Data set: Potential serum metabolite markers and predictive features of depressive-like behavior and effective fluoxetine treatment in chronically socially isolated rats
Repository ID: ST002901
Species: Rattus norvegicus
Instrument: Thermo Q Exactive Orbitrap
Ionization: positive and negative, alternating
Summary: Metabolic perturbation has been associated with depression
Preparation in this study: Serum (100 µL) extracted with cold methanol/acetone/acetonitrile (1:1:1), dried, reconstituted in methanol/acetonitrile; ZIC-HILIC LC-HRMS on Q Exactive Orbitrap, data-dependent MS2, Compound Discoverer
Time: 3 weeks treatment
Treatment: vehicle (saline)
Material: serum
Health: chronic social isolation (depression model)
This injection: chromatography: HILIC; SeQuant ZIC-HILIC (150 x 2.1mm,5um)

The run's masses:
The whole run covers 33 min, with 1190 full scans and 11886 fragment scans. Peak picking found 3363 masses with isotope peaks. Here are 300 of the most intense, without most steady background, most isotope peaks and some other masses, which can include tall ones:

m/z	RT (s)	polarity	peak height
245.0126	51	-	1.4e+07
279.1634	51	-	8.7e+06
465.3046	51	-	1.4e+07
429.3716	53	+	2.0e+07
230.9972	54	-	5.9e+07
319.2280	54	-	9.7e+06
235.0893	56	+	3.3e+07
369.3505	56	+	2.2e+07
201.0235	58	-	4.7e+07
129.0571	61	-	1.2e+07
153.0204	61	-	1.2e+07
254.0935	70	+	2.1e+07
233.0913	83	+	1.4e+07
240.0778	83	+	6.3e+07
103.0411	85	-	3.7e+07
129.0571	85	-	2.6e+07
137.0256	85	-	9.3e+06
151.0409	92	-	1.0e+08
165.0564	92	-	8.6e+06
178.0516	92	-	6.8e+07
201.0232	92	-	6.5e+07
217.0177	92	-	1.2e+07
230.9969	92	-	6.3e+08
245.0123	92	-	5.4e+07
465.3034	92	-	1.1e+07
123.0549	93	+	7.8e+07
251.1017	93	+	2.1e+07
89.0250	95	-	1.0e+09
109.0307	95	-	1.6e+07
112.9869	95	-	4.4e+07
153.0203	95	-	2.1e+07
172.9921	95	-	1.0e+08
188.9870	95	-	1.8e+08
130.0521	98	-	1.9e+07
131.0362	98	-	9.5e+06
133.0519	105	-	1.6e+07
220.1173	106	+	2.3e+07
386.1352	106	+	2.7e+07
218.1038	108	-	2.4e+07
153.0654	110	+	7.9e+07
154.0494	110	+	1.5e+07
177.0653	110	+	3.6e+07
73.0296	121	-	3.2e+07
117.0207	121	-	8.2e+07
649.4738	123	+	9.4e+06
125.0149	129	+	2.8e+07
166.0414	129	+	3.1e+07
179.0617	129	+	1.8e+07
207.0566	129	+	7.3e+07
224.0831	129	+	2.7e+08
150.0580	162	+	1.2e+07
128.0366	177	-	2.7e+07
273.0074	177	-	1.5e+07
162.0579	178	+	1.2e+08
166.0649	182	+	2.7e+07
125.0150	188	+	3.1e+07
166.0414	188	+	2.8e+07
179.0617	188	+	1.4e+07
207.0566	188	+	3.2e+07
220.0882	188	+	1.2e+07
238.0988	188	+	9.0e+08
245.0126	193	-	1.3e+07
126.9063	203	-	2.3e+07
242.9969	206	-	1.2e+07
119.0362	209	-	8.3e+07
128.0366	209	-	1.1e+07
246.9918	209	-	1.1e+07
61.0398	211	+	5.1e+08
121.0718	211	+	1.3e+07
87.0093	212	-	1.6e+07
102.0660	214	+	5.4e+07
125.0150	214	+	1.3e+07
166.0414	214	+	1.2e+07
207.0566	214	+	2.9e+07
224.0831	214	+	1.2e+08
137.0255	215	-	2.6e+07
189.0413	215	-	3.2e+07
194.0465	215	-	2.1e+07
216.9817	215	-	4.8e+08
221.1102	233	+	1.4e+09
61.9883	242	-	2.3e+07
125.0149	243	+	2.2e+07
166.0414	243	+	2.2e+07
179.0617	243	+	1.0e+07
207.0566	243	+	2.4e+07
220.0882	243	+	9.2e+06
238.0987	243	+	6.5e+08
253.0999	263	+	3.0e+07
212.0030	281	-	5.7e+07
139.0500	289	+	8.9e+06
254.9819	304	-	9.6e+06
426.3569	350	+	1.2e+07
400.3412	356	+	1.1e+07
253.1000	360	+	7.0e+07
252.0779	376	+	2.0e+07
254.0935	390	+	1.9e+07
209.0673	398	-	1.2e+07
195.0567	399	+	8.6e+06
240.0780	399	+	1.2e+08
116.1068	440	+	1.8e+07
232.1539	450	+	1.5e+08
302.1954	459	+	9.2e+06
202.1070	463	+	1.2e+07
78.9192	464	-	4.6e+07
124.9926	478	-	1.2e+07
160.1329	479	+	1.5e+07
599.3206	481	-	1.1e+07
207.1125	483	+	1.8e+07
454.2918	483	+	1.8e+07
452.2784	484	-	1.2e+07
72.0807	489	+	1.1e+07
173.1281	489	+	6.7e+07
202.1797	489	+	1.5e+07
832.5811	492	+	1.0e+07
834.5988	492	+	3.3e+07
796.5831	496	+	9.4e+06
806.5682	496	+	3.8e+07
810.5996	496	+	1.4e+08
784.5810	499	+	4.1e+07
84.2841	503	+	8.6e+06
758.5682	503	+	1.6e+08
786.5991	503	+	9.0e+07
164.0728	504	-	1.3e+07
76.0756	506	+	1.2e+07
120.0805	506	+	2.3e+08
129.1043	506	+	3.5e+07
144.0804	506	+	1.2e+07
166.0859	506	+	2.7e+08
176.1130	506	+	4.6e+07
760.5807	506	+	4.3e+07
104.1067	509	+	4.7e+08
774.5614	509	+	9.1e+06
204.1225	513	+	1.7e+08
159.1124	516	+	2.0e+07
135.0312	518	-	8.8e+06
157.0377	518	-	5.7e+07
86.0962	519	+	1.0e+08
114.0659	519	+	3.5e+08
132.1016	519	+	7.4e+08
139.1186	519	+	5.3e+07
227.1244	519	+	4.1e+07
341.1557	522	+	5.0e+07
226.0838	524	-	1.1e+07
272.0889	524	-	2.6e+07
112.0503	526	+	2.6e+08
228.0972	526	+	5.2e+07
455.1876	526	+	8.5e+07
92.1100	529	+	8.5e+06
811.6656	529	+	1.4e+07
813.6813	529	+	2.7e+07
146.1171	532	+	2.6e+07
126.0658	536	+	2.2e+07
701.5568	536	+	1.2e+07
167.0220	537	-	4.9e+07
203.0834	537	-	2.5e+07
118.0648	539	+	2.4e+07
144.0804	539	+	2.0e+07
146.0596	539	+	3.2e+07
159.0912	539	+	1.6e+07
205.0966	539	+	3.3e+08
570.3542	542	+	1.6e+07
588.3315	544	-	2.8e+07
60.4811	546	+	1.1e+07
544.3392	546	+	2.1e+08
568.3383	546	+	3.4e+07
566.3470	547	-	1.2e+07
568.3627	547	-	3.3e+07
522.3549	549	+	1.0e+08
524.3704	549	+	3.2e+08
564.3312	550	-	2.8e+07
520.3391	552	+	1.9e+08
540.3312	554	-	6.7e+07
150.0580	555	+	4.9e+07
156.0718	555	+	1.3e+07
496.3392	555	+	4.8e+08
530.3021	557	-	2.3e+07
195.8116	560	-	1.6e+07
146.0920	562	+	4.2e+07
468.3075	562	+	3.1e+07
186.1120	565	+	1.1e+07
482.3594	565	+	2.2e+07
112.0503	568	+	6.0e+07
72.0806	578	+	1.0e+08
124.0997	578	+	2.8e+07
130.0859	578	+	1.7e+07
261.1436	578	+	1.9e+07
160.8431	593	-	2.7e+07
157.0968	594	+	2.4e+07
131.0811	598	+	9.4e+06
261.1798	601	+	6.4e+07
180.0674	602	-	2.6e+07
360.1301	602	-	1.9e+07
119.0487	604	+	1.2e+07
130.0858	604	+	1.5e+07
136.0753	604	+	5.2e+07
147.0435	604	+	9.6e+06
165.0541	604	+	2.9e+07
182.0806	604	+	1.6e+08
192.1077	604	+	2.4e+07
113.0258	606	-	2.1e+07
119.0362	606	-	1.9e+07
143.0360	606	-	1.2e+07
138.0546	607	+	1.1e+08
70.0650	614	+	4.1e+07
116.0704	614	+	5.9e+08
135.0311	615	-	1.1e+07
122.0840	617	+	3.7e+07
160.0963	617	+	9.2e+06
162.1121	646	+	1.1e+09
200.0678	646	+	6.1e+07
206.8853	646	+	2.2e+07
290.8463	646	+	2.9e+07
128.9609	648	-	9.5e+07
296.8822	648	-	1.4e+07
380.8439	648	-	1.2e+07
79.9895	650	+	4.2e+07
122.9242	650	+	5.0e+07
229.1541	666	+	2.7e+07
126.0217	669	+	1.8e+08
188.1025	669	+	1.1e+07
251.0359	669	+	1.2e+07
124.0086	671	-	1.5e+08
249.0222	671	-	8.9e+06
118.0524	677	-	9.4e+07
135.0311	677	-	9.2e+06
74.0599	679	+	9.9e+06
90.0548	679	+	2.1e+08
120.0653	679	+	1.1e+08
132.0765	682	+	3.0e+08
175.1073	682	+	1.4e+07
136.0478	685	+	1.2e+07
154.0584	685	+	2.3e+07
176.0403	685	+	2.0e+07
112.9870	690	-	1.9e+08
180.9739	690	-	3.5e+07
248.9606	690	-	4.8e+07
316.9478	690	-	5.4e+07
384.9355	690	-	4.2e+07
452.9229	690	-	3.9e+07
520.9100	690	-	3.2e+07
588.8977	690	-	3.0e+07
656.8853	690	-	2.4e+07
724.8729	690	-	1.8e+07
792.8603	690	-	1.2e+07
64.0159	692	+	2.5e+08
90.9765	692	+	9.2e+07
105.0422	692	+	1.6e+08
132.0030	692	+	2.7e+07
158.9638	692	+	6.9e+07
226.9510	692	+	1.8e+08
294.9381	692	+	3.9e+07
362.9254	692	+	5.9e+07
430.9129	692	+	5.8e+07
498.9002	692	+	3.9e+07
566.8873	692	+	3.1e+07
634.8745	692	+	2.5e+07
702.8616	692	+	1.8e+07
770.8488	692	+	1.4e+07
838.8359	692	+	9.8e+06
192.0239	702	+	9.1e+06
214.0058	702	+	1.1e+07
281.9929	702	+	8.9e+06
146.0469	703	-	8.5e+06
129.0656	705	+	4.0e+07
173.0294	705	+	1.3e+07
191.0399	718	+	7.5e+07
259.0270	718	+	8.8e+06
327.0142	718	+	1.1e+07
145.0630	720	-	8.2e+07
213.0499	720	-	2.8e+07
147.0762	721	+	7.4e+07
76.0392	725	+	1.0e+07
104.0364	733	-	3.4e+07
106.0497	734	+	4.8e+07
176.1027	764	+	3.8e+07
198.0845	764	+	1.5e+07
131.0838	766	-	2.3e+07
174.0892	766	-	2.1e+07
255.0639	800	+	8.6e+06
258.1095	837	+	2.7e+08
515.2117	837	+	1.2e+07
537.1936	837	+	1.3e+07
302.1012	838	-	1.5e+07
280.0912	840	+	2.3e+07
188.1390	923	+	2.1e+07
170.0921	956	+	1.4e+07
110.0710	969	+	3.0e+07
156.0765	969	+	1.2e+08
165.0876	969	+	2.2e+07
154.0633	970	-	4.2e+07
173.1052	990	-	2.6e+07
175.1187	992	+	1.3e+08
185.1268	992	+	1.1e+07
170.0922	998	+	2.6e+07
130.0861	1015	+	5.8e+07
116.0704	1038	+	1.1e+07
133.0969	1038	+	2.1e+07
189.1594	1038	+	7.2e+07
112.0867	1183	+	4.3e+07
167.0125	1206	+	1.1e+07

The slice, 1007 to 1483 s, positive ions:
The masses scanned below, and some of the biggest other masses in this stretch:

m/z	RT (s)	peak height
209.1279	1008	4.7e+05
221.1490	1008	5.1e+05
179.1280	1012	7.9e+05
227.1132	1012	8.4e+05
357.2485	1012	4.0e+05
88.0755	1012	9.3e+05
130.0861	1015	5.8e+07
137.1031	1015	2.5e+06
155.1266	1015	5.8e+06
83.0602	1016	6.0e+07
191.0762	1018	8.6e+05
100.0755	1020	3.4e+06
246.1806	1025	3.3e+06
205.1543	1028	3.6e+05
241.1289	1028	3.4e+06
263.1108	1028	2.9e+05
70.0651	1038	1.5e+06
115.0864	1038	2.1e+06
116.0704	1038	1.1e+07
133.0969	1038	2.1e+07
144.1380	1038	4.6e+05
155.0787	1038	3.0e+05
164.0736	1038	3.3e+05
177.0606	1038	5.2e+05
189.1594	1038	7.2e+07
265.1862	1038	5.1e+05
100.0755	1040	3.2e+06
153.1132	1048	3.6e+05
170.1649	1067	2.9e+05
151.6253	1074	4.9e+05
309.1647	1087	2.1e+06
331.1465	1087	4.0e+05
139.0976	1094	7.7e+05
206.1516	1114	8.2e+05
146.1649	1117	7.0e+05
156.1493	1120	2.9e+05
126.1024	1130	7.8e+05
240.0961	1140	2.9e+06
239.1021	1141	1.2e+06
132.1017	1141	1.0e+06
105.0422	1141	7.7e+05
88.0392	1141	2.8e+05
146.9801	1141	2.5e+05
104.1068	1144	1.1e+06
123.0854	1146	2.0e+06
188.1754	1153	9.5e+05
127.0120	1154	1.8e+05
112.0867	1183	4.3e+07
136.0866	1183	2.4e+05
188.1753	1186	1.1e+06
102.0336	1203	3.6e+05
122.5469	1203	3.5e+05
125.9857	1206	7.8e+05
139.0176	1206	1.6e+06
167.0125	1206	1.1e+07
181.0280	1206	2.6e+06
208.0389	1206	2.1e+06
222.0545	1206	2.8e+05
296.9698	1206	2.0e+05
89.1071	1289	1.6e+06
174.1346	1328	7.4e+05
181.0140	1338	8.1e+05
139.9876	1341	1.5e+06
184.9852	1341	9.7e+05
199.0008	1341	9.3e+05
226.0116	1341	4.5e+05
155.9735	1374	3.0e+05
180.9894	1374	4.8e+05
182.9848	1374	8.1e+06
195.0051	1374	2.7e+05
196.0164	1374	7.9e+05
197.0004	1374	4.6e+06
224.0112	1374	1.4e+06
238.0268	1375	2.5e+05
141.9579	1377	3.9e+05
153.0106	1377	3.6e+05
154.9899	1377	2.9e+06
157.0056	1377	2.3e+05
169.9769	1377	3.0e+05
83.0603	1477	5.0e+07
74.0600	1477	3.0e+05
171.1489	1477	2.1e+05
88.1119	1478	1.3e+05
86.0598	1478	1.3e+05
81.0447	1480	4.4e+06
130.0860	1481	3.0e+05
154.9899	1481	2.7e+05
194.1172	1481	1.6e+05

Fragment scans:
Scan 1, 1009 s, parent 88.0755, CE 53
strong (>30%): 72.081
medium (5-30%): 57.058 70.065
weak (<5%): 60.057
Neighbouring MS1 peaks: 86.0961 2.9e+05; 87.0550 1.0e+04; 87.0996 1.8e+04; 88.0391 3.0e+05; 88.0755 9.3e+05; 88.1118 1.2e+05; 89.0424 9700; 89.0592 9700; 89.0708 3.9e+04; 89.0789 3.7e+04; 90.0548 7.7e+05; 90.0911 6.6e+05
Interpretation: Likely formula C4H9NO ([M+H]+, ion C4H10NO+).

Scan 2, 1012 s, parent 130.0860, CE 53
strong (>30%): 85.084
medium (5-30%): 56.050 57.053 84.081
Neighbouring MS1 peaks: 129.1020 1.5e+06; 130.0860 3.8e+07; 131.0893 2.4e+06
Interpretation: The ion is C6H12NO2+. Much of the strong signal is not assigned to this ion.

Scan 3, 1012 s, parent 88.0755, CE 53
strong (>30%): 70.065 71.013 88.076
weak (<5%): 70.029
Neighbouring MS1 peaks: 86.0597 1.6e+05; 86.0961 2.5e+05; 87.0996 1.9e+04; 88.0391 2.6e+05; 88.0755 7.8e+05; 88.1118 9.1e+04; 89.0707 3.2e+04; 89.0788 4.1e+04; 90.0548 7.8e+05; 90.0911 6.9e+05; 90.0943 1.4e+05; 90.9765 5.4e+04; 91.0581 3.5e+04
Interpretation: Likely formula C4H9NO ([M+H]+, ion C4H10NO+).

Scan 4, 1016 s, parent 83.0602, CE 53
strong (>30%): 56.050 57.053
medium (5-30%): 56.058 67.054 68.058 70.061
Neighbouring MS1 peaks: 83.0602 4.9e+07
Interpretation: The ion is C4H7N2+. May be an in-source fragment. Much of the strong signal is not assigned to this ion.

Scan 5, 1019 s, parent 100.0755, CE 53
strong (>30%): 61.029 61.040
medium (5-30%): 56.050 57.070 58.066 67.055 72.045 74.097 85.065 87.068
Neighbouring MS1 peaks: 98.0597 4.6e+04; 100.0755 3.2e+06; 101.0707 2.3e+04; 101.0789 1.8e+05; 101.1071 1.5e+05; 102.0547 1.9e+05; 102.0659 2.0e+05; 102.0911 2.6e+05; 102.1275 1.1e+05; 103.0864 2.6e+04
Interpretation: The ion is C5H10NO+. Much of the strong signal is not assigned to this ion.

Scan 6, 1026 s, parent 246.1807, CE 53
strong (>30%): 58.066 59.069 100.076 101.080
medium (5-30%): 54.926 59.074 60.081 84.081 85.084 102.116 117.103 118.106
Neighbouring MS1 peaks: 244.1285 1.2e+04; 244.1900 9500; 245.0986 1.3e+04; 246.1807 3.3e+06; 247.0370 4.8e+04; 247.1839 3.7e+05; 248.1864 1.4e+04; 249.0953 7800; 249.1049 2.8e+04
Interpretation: Ion formula probably C11H24N3O3+.
Ranked candidates for C11H24N3O3 [M]+:
C[N+](C)(C)CC(=O)NCCCCC(N)C(=O)O (41%)
C[N+](C)(C)CC(=O)NC(CCCCN)C(=O)O (in silico) (5%)
not listed (54%)
Assigned peaks:
58.066 C3H8N+
60.081 C3H10N+
84.081 C5H10N+
100.076 C5H10NO+
117.103 C5H13N2O+

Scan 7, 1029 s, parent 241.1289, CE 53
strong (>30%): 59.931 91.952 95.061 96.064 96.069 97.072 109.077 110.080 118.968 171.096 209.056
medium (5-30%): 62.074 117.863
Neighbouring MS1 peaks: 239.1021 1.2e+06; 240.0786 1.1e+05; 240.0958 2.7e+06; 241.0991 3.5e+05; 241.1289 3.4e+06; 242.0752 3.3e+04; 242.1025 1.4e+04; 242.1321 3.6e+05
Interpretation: The ion is C10H17N4O3+.

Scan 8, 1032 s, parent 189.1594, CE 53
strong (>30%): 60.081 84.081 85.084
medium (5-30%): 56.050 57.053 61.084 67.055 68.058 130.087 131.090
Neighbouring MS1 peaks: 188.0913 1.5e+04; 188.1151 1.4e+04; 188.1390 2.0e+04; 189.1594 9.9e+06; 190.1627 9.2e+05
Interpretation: The ion is C9H21N2O2+.
Assigned peaks:
56.050 C3H6N+
60.081 C3H10N+
67.055 C5H7+
84.081 C5H10N+
130.087 C6H12NO2+ (loss of C3H9N)

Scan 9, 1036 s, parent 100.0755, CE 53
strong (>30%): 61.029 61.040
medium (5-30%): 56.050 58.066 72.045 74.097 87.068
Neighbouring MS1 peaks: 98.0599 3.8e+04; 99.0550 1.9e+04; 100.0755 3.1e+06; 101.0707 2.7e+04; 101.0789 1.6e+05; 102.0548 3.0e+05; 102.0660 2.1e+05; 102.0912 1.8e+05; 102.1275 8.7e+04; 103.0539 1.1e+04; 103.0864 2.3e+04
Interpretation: The ion is C5H10NO+. Much of the strong signal is not assigned to this ion.

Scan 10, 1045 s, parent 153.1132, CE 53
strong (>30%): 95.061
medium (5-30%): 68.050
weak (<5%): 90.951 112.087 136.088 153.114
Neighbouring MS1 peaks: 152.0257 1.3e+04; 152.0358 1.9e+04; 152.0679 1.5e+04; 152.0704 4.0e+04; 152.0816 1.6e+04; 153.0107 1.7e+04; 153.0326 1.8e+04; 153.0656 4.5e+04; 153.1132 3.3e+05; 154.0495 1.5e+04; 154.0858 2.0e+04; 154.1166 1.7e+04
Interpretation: The ion is C7H13N4+.
Assigned peaks:
68.050 C4H6N+ (loss of C3H7N3)
95.061 C5H7N2+ (loss of C2H6N2)
112.087 C5H10N3+ (loss of C2H3N)
136.088 C7H10N3+ (loss of NH3)
153.114 C7H13N4+ (precursor)

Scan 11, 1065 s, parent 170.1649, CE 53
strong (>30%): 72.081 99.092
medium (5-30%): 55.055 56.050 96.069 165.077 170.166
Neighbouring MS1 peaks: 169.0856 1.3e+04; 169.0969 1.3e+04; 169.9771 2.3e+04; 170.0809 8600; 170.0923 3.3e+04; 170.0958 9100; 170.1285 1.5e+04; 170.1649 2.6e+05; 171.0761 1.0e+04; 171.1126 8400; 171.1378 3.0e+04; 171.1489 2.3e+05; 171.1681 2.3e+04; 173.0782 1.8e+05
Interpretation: Likely formula C9H19N3 ([M+H]+, ion C9H20N3+).
Assigned peaks:
55.055 C4H7+
56.050 C3H6N+
72.081 C4H10N+ (loss of C5H10N2)
99.092 C5H11N2+ (loss of C4H9N)
170.166 C9H20N3+ (precursor)

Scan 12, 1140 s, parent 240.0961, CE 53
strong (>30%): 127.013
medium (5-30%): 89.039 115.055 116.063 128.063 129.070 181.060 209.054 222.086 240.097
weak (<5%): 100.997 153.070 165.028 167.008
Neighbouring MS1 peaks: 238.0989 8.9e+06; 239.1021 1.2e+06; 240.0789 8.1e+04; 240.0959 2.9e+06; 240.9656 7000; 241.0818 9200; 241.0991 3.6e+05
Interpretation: The ion is C13H17ClNO+. The selected precursor is its M+2 isotope peak.

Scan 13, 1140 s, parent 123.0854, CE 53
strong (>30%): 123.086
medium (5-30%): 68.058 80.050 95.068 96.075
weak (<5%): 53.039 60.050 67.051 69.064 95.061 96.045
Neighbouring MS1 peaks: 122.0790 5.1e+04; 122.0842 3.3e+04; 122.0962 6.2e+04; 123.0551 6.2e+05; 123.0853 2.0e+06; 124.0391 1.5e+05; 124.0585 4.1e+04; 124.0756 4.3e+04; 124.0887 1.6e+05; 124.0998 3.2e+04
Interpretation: Neutral losses: HCN to 96.075.

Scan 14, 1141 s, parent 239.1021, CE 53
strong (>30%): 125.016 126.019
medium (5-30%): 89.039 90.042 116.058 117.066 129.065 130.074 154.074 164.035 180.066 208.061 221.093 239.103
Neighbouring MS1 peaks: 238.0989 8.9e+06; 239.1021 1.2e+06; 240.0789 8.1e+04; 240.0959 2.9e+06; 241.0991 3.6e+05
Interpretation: The ion is C13H17ClNO+. The selected precursor is its M+1 isotope peak.

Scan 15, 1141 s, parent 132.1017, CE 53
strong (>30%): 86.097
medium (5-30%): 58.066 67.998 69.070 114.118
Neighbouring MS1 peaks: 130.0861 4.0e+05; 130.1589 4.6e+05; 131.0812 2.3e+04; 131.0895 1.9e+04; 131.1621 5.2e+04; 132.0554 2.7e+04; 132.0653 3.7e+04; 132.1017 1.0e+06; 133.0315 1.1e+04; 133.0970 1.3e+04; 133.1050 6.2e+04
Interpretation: Likely formula C6H13NO2 ([M+H]+, ion C6H14NO2+). Class: Carboxylic acids and derivatives.
Assigned peaks:
58.066 C3H8N+ (loss of C3H6O2)
69.070 C5H9+ (loss of CH5NO2)
86.097 C5H12N+ (loss of CH2O2)

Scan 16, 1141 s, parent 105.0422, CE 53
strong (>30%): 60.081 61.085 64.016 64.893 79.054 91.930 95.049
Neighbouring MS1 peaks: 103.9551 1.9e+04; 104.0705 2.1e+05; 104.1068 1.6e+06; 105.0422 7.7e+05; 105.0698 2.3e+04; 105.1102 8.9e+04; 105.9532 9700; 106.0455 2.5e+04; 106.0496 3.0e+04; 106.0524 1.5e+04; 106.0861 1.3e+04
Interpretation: Ion formula probably C4H6N2Na+. Another ion of the same compound would help confirm this. Much of the strong signal is not assigned to this ion.

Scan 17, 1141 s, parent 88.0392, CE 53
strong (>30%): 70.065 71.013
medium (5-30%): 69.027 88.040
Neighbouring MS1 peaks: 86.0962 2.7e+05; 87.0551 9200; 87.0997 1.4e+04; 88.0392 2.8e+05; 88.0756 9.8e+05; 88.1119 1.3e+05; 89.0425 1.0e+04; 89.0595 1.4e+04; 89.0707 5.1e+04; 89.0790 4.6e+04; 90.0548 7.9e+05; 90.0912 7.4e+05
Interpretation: The ion is C3H6NO2+. The spectrum may be mixed.

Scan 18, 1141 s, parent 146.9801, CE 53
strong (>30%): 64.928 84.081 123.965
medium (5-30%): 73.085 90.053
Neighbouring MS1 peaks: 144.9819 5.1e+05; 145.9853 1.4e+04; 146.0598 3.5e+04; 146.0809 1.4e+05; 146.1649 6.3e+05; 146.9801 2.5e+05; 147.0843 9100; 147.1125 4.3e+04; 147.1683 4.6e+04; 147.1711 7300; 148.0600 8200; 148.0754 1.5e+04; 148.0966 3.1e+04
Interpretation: Reads as inorganic or metal-containing ion. A better scan would help confirm this.

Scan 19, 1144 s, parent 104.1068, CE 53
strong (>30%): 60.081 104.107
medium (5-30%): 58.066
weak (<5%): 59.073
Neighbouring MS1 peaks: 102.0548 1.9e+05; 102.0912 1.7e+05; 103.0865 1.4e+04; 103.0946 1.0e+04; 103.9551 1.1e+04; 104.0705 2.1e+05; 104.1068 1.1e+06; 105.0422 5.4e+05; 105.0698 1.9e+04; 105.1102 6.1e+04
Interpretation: Tentatively Choline, C[N+](C)(C)CCO (C5H14NO, [M]+).
Ranked candidates for C5H14NO [M]+:
Choline, C[N+](C)(C)CCO (67%)
not listed (33%)
Assigned peaks:
58.066 C3H8N+ (loss of C2H6O)
60.081 C3H10N+ (loss of C2H4O)
104.107 C5H14NO+ (precursor)

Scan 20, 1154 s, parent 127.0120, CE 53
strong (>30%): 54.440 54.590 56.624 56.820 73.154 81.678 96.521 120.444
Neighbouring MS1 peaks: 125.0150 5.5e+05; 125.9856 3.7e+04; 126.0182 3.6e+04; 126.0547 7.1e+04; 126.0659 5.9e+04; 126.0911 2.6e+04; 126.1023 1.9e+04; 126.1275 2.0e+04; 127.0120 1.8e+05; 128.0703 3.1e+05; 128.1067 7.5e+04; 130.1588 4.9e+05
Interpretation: Ion formula probably C7H6Cl+. The selected precursor is its M+2 isotope peak.

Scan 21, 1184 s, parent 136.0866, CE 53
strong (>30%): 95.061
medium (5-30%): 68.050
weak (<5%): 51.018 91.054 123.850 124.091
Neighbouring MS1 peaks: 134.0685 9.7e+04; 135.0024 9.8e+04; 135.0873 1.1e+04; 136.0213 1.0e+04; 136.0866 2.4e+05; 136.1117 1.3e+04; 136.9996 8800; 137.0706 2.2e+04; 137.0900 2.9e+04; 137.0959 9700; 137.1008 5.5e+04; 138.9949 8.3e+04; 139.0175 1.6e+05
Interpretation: The ion is C7H10N3+.
Assigned peaks:
68.050 C4H6N+ (loss of C3H4N2)
95.061 C5H7N2+ (loss of C2H3N)

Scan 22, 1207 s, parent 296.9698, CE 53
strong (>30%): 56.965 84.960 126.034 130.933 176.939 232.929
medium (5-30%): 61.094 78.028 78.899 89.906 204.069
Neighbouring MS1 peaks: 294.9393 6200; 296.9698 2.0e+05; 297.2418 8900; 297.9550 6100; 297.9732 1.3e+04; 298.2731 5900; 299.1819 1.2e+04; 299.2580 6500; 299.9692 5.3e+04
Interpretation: Reads as inorganic or metal-containing ion.

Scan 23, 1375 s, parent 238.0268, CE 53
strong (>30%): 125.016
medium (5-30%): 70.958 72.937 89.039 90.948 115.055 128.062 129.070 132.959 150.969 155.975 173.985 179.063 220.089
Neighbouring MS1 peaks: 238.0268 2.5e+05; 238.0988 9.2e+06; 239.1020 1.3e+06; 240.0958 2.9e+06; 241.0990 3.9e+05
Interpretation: Not annotated. The spectrum may be mixed.

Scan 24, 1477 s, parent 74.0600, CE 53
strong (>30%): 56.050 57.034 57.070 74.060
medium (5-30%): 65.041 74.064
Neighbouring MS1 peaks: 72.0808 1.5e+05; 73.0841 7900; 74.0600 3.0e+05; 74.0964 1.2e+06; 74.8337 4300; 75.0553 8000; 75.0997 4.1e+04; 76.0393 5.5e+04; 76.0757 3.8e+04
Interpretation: Likely formula C3H7NO ([M+H]+, ion C3H8NO+). The spectrum may be mixed.
Ranked candidates for C3H7NO [M+H]+:
Aminoacetone, CC(=O)CN (51%)
not listed (49%)
Assigned peaks:
56.050 C3H6N+ (loss of H2O)
57.034 C3H5O+ (loss of NH3)
74.060 C3H8NO+ (precursor)

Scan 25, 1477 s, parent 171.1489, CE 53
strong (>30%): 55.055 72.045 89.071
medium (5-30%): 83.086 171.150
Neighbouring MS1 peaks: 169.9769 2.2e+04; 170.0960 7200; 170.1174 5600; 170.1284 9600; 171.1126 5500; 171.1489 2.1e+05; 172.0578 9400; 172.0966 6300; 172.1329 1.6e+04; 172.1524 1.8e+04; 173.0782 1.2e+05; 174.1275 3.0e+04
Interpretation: Tentatively 3-Cyclohexyl-1,1-dimethylurea, CN(C)C(=O)NC1CCCCC1 (C9H18N2O, [M+H]+).
Ranked candidates for C9H18N2O [M+H]+:
3-Cyclohexyl-1,1-dimethylurea, CN(C)C(=O)NC1CCCCC1 (52%)
not listed (48%)
Assigned peaks:
55.055 C4H7+
72.045 C3H6NO+ (loss of C6H13N)
83.086 C6H11+ (loss of C3H8N2O)
89.071 C3H9N2O+ (loss of C6H10)
171.150 C9H19N2O+ (precursor)

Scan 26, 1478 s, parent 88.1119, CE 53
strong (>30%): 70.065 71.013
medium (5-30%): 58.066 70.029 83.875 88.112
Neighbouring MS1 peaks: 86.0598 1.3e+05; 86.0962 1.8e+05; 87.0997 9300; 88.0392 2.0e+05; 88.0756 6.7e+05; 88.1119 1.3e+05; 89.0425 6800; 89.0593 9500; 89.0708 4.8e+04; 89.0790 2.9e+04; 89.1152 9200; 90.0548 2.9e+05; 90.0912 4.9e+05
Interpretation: The ion is C5H14N+. The spectrum may be mixed.

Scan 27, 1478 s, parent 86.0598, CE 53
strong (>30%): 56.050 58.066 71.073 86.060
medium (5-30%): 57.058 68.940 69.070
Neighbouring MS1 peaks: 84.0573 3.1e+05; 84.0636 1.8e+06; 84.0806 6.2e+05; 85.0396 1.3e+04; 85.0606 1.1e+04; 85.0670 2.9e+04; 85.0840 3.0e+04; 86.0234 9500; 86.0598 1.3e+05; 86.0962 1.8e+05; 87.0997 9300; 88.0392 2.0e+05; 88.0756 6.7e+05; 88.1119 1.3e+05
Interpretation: Likely formula C4H7NO ([M+H]+, ion C4H8NO+). The spectrum may be mixed.

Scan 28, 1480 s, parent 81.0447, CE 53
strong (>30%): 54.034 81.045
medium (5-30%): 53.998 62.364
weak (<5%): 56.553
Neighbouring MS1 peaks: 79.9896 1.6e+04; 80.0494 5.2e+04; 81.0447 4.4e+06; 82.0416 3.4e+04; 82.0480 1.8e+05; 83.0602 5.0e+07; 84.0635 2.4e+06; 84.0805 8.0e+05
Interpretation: Likely formula C4H4N2 ([M+H]+, ion C4H5N2+).
Ranked candidates for C4H4N2 [M+H]+:
Pyrimidine, c1cncnc1 (29%)
Pyridazine, c1ccnnc1 (7%)
Pyrazine, c1cnccn1 (7%)
not listed (57%)
Assigned peaks:
54.034 C3H4N+ (loss of HCN)
81.045 C4H5N2+ (precursor)

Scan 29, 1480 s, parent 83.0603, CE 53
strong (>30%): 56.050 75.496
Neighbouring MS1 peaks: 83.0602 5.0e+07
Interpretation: Likely formula C4H6N2 ([M+H]+, ion C4H7N2+). A better scan would help confirm this.
Ranked candidates for C4H6N2 [M+H]+:
Fomepizole, Cc1cn[nH]c1 (37%)
1-Methylimidazole, Cn1ccnc1 (11%)
4-methylimidazole, Cc1cnc[nH]1 (5%)
not listed (47%)
Assigned peaks:
56.050 C3H6N+ (loss of HCN)

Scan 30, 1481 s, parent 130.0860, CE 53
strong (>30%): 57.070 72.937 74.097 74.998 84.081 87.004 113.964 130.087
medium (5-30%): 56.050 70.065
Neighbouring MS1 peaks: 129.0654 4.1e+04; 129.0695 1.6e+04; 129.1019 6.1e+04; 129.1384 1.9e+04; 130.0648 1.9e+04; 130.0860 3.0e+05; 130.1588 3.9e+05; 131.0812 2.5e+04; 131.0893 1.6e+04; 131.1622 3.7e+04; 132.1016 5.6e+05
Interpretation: Likely formula C6H11NO2 ([M+H]+, ion C6H12NO2+). The spectrum may be mixed.

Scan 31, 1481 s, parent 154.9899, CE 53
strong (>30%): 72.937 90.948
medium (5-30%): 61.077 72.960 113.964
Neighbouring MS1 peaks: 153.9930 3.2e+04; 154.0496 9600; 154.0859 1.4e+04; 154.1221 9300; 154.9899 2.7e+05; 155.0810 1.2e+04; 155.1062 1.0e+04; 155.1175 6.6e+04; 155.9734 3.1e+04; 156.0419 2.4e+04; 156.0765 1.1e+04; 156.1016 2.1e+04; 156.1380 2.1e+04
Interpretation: Reads as inorganic or metal-containing ion.

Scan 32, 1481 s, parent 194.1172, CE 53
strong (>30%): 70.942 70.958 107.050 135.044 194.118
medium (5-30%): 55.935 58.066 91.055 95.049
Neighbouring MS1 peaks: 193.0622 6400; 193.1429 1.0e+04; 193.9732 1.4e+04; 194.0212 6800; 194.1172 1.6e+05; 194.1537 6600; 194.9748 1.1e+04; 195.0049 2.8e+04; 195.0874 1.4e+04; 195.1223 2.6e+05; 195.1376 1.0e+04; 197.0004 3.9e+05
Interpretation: Neutral losses: C3H9N to 135.044.

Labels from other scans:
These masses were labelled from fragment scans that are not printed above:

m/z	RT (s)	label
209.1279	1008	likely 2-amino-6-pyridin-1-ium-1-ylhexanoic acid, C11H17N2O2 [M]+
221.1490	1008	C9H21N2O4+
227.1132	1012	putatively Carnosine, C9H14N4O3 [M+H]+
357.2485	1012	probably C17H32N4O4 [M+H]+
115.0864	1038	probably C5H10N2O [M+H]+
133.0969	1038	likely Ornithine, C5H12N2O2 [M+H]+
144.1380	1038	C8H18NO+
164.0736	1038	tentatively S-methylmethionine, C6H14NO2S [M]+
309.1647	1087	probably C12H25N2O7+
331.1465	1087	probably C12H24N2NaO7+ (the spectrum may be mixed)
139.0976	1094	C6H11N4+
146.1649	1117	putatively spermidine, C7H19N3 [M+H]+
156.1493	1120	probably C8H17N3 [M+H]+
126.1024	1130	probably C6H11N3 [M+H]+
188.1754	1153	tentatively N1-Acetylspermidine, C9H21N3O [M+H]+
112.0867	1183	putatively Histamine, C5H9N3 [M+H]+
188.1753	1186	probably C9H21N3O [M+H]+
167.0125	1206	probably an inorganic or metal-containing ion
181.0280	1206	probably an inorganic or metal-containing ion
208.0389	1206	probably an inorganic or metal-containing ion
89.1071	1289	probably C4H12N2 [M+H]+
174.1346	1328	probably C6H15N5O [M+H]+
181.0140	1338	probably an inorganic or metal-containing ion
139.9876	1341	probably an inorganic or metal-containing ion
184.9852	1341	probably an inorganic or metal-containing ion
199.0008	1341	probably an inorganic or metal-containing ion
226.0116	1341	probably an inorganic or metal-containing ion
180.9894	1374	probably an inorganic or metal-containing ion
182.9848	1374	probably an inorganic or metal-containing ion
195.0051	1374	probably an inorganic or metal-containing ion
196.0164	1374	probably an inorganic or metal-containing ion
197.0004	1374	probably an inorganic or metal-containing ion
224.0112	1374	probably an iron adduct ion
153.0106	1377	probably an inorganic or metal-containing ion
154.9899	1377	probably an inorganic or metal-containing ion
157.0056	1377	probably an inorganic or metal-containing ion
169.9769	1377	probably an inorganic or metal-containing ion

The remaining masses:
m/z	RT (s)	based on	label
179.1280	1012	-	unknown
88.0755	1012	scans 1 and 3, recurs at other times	probably C4H9NO [M+H]+ (perhaps background, or a peak's tail)
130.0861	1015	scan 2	probably C6H12NO2+ (the spectrum may be mixed)
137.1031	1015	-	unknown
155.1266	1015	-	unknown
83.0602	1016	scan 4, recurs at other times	probably C4H7N2+ (the spectrum may be mixed) (perhaps background, or a peak's tail)
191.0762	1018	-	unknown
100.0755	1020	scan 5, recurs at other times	probably C5H10NO+ (the spectrum may be mixed) (perhaps background, or a peak's tail)
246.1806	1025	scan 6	tentatively C11H24N3O3+
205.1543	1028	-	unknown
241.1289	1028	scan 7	probably C10H17N4O3+
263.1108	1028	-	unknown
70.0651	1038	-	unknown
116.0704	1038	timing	probably [M+H-NH3]+ of the molecule that gives 133.0969 (likely Ornithine)
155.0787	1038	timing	probably [M+Na]+ of the molecule that gives 133.0969 (likely Ornithine)
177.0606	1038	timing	probably [M+2Na-H]+ of the molecule that gives 133.0969 (likely Ornithine)
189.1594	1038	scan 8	C9H21N2O2+
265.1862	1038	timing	probably [2M+H]+ of the molecule that gives 133.0969 (likely Ornithine)
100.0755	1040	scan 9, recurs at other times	probably C5H10NO+ (the spectrum may be mixed) (perhaps background, or a peak's tail)
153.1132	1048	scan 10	C7H13N4+
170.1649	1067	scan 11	probably C9H19N3 [M+H]+
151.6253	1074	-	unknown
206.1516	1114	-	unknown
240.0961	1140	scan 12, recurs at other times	perhaps an isotope peak of C13H17ClNO+ (perhaps background, or a peak's tail)
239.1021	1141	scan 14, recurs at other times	perhaps an isotope peak of C13H17ClNO+ (perhaps background, or a peak's tail)
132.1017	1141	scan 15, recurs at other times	probably C6H13NO2 [M+H]+ (perhaps background, or a peak's tail)
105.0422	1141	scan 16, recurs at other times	tentatively C4H6N2Na+ (the spectrum may be mixed) (perhaps background, or a peak's tail)
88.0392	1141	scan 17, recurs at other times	probably C3H6NO2+ (the spectrum may be mixed) (perhaps background, or a peak's tail)
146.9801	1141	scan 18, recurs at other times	probably an inorganic or metal-containing ion (perhaps background, or a peak's tail)
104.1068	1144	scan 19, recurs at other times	tentatively Choline, C5H14NO [M]+ (perhaps background, or a peak's tail)
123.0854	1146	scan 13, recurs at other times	unknown (perhaps background, or a peak's tail)
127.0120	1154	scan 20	perhaps an isotope peak of C7H6Cl+
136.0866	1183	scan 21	C7H10N3+
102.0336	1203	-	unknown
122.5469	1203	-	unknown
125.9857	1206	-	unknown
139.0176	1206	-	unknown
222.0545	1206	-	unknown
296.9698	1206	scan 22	probably an inorganic or metal-containing ion
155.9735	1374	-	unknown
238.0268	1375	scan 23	unknown
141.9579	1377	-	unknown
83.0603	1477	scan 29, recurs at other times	probably C4H6N2 [M+H]+ (perhaps background, or a peak's tail)
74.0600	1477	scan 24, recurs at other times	probably C3H7NO [M+H]+ (the spectrum may be mixed) (perhaps background, or a peak's tail)
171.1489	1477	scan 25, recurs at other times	tentatively 3-Cyclohexyl-1,1-dimethylurea, C9H18N2O [M+H]+ (perhaps background, or a peak's tail)
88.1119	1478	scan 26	probably C5H14N+ (the spectrum may be mixed)
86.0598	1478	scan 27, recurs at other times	probably C4H7NO [M+H]+ (the spectrum may be mixed) (perhaps background, or a peak's tail)
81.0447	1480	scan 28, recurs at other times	probably C4H4N2 [M+H]+ (perhaps background, or a peak's tail)
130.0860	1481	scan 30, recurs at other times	probably C6H11NO2 [M+H]+ (the spectrum may be mixed) (perhaps background, or a peak's tail)
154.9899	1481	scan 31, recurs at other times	probably an inorganic or metal-containing ion (perhaps background, or a peak's tail)
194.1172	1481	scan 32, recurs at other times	unknown (perhaps background, or a peak's tail)

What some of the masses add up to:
- At 1038 s, 5 masses probably come from one molecule, likely Ornithine (C5H12N2O2): 133.0969 [M+H]+, 155.0787 [M+Na]+, 177.0606 [M+2Na-H]+, 265.1862 [2M+H]+ and 116.0704 [M+H-NH3]+.